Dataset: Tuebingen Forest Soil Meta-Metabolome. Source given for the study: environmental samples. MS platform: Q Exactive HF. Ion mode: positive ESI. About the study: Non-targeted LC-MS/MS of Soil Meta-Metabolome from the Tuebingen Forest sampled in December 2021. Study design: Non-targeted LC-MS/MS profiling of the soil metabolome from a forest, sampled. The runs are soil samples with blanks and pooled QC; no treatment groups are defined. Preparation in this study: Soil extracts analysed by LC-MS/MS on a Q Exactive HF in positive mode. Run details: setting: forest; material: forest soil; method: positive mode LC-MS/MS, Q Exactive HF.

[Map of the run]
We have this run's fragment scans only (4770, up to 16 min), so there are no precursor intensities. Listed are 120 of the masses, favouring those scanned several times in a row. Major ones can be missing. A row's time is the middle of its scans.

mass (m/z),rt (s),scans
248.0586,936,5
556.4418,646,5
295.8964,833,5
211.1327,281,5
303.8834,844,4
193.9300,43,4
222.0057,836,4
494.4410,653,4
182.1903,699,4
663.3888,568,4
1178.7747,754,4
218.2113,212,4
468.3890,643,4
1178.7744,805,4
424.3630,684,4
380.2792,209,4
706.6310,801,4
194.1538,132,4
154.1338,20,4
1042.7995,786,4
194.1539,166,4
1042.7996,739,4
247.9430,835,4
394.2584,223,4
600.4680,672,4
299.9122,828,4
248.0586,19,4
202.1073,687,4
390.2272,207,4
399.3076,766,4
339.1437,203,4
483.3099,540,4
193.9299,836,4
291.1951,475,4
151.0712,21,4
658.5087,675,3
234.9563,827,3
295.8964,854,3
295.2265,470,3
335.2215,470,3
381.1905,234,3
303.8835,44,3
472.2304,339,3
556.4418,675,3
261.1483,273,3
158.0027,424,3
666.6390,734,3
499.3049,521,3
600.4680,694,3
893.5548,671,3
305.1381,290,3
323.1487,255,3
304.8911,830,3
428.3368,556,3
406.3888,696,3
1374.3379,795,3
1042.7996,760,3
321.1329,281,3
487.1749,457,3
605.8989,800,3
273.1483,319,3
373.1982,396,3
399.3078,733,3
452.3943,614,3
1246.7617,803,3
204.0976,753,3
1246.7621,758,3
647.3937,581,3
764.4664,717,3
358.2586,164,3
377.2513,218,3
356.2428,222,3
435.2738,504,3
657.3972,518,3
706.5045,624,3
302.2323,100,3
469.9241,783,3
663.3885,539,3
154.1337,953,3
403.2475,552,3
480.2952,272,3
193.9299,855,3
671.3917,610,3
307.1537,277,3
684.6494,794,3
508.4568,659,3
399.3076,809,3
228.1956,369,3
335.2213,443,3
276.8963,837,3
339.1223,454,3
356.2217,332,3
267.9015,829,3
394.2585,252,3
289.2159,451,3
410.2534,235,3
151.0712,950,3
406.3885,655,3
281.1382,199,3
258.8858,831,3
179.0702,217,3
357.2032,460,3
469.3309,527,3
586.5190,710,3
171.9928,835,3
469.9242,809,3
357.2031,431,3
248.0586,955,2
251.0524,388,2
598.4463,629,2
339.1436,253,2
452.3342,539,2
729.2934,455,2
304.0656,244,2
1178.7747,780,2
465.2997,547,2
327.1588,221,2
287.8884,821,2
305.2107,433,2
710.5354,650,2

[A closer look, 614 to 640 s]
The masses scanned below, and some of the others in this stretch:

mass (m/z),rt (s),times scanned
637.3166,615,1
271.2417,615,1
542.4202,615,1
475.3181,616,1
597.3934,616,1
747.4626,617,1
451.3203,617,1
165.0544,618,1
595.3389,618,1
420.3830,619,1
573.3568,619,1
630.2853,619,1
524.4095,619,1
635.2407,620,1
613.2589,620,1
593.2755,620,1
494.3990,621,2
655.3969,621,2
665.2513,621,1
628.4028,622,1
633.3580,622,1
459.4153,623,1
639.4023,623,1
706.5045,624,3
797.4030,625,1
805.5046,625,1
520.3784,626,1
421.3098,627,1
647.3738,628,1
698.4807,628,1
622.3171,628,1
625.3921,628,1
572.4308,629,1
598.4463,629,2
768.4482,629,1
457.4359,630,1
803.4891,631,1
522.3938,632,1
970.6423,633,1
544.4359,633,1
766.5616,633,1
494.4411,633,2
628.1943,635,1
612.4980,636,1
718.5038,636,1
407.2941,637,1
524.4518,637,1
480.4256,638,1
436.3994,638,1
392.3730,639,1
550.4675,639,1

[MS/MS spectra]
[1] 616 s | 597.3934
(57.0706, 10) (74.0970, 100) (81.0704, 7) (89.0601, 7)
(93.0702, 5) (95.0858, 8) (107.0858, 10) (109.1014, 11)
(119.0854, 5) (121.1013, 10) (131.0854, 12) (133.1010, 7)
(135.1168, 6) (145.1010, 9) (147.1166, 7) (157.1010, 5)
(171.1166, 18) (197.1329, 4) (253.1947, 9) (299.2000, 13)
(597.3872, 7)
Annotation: Best ion formula, uncertain: C40H53O4+. This scan alone may not settle the call. Some main peaks are unassigned, so the spectrum may be mixed.

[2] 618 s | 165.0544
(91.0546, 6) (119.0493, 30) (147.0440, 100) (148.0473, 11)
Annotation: Putatively p-coumaric acid (C9H8O3, [M+H]+): O=C(O)C=Cc1ccc(O)cc1 Could also be 3-hydroxycinnamic acid (O=C(O)C=Cc1cccc(O)c1).
Peaks: 91.0546 C7H7+ (loss of C2H2O3); 119.0493 C8H7O+ (loss of CH2O2); 147.0440 C9H7O2+ (loss of H2O)

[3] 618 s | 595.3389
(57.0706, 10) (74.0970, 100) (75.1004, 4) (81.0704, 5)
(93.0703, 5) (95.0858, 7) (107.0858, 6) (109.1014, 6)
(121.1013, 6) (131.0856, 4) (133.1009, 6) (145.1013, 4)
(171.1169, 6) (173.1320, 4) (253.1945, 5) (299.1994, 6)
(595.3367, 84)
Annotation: Small ions: 109.1014 C8H13+, 107.0858 C8H11+, 95.0858 C7H11+.

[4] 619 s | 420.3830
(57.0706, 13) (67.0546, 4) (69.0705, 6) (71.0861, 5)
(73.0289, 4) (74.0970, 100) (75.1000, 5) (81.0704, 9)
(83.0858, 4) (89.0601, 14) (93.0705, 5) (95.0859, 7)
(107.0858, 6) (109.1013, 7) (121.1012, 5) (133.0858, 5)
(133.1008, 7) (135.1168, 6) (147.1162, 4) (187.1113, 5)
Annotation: Ion formula C27H50NO2+; adduct and structure open. Estimated probability 0.99.
Peaks: 57.0706 C4H9+; 67.0546 C5H7+; 69.0705 C5H9+; 71.0861 C5H11+; 73.0289 C3H5O2+; 81.0704 C6H9+; 83.0858 C6H11+; 93.0705 C7H9+; 95.0859 C7H11+; 107.0858 C8H11+; 109.1013 C8H13+; 187.1113 C13H15O+

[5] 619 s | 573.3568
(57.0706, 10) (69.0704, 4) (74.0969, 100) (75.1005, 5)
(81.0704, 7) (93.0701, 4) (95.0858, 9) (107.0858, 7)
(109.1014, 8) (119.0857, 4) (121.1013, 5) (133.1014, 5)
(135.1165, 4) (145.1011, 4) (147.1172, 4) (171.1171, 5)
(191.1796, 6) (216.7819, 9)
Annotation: Small ions: 109.1014 C8H13+, 107.0858 C8H11+, 95.0858 C7H11+.

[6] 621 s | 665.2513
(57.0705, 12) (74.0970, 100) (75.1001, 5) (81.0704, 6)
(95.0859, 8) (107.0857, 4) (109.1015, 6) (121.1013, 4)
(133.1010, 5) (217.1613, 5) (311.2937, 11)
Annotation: Small ions: 109.1015 C8H13+, 95.0859 C7H11+, 81.0704 C6H9+.

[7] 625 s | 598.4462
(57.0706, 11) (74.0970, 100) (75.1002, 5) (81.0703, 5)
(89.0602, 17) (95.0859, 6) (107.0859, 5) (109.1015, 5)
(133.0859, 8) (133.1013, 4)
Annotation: Ion formula C37H60NO5+; adduct and structure open. Estimated probability 0.94.
Peaks: 57.0706 C4H9+; 81.0703 C6H9+; 95.0859 C7H11+; 107.0859 C8H11+; 109.1015 C8H13+

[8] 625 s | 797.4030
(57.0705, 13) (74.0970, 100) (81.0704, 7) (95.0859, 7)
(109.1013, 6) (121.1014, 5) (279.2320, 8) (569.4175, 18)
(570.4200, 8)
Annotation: Small ions: 109.1013 C8H13+, 95.0859 C7H11+, 81.0704 C6H9+.

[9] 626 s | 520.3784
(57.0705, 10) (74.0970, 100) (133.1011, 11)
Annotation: Best ion formula, uncertain: C34H50NO3+. This ion alone may not settle the call. Estimated probability 0.71.
Peaks: 57.0705 C4H9+; 74.0970 C4H12N+

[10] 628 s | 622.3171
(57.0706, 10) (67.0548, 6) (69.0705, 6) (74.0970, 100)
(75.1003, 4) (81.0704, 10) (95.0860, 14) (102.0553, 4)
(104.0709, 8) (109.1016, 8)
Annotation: Small ions: 109.1016 C8H13+, 104.0709 C4H10NO2+, 95.0860 C7H11+.

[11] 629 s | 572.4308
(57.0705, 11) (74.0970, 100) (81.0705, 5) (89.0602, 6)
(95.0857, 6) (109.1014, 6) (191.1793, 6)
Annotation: Best ion formula, uncertain: C35H58NO5+. This ion alone may not settle the call. Estimated probability 0.86.
Peaks: 57.0705 C4H9+; 74.0970 C4H12N+; 81.0705 C6H9+; 95.0857 C7H11+; 109.1014 C8H13+; 191.1793 C14H23+

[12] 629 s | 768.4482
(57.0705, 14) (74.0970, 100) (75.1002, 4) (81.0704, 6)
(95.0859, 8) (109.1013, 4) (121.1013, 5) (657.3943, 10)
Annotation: Small ions: 95.0859 C7H11+, 81.0704 C6H9+.

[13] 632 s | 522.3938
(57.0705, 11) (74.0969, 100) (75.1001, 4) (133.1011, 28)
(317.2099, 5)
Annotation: Tentative formulas, best first: C34H52NO3+ 0.84. If right, neutral C34H51NO3, [M+H]+. Assuming C34H52NO3+: fragments: 74.0969 C4H12N+, 57.0705 C4H9+.

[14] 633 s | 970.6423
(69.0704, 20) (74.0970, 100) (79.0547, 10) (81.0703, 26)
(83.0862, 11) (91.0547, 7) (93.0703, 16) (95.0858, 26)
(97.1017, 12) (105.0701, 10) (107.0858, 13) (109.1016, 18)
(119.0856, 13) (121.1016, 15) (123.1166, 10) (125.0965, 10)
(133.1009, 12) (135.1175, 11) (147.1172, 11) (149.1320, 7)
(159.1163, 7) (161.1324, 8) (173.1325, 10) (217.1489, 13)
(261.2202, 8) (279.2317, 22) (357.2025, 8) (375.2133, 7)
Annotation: Small ions: 161.1324 C12H17+, 125.0965 C8H13O+, 123.1166 C9H15+, 119.0856 C9H11+, 109.1016 C8H13+, 107.0858 C8H11+, 105.0701 C8H9+, 97.1017 C7H13+, 95.0858 C7H11+, 93.0703 C7H9+, 91.0547 C7H7+, 81.0703 C6H9+, 79.0547 C6H7+.

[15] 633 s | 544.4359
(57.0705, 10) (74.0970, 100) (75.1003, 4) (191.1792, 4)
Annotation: Ion formula C34H58NO4+; adduct and structure open. Estimated probability 0.99.
Peaks: 57.0705 C4H9+; 191.1792 C14H23+

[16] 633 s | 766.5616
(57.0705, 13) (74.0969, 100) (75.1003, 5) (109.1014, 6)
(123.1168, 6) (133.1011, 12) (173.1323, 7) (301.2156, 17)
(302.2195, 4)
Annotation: Best ion formula, uncertain: C38H81NNaO12+. This ion alone may not settle the call. Estimated probability 0.58.
Peaks: 57.0705 C4H9+; 74.0969 C4H12N+; 109.1014 C8H13+; 123.1168 C9H15+; 301.2156 C20H29O2+

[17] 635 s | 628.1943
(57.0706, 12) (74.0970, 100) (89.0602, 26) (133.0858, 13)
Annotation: Likely siloxane background ion. This scan alone may not settle the call. Estimated probability 0.93.

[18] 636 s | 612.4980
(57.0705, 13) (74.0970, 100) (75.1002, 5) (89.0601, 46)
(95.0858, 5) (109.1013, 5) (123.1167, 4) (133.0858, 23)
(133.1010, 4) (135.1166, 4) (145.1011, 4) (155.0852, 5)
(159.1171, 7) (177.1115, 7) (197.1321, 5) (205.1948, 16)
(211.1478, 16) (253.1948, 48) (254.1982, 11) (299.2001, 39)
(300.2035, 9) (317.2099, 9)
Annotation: Ion formula C39H66NO4+; adduct and structure open. Estimated probability 0.98.
Peaks: 57.0705 C4H9+; 95.0858 C7H11+; 109.1013 C8H13+; 123.1167 C9H15+; 155.0852 C12H11+; 197.1321 C15H17+; 205.1948 C15H25+; 211.1478 C16H19+; 253.1948 C19H25+; 299.2001 C20H27O2+

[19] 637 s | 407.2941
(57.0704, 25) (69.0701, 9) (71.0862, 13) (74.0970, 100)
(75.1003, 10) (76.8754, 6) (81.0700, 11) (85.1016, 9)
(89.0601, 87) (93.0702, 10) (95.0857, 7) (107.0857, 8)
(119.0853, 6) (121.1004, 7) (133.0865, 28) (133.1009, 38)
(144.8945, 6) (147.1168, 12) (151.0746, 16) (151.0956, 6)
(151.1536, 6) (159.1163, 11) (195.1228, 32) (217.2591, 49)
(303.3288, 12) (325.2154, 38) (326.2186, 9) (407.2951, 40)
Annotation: Best ion formula, uncertain: C28H39O2+. The call may need more than this one scan. Estimated probability 0.60.
Peaks: 57.0704 C4H9+; 69.0701 C5H9+; 71.0862 C5H11+; 81.0700 C6H9+; 85.1016 C6H13+; 93.0702 C7H9+; 95.0857 C7H11+; 107.0857 C8H11+; 119.0853 C9H11+; 151.0746 C9H11O2+; 325.2154 C22H29O2+ (loss of C6H10); 407.2951 precursor

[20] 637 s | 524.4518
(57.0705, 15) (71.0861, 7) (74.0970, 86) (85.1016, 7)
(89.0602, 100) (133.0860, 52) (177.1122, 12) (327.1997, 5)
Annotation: Ion formula C28H62NO7+; adduct and structure open. Estimated probability 0.99. Class: Organooxygen compounds.
Peaks: 57.0705 C4H9+; 71.0861 C5H11+; 85.1016 C6H13+

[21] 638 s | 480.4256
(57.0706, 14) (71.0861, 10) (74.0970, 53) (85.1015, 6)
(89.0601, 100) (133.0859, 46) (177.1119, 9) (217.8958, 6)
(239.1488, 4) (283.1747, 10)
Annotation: Ion formula C26H58NO6+; adduct and structure open. Estimated probability 0.98.
Peaks: 57.0706 C4H9+; 71.0861 C5H11+; 85.1015 C6H13+; 239.1488 C10H23O6+

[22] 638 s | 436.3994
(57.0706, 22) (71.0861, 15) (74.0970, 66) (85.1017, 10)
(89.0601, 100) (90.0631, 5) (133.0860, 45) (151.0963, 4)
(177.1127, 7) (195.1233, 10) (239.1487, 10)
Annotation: Ion formula C24H54NO5+; adduct and structure open. Estimated probability 0.99. Class: Organooxygen compounds.
Peaks: 57.0706 C4H9+; 71.0861 C5H11+; 85.1017 C6H13+; 151.0963 C6H15O4+; 195.1233 C8H19O5+

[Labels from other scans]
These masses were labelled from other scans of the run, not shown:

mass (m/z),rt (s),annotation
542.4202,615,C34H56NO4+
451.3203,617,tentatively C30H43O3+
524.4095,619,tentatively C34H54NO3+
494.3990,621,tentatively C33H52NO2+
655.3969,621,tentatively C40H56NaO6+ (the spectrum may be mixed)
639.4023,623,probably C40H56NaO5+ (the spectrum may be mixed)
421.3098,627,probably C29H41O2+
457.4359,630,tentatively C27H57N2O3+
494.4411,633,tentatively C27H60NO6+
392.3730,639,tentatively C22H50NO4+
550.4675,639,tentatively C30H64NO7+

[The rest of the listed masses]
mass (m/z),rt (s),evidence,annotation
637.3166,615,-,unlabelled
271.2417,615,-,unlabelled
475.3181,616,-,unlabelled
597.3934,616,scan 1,tentatively C40H53O4+ (the spectrum may be mixed)
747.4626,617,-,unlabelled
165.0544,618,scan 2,"putatively p-coumaric acid or an isomer, C9H8O3 [M+H]+"
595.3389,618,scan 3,unlabelled
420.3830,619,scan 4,C27H50NO2+
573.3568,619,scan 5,unlabelled
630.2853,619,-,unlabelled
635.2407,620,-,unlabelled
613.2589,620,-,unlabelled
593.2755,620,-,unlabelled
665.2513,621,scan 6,unlabelled
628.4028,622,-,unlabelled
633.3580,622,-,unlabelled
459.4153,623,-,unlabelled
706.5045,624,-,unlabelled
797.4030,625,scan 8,unlabelled
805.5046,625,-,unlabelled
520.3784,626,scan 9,tentatively C34H50NO3+
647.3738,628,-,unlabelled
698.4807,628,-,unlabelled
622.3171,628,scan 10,unlabelled
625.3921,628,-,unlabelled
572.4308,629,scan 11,tentatively C35H58NO5+
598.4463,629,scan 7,C37H60NO5+
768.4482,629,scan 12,unlabelled
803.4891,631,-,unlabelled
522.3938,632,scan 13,unlabelled
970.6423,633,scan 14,unlabelled
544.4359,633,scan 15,C34H58NO4+
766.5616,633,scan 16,tentatively C38H81NNaO12+
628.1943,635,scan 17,probably a siloxane background ion
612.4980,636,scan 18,C39H66NO4+
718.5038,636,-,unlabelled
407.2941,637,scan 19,tentatively C28H39O2+
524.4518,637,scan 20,C28H62NO7+
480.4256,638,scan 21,C26H58NO6+
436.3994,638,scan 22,C24H54NO5+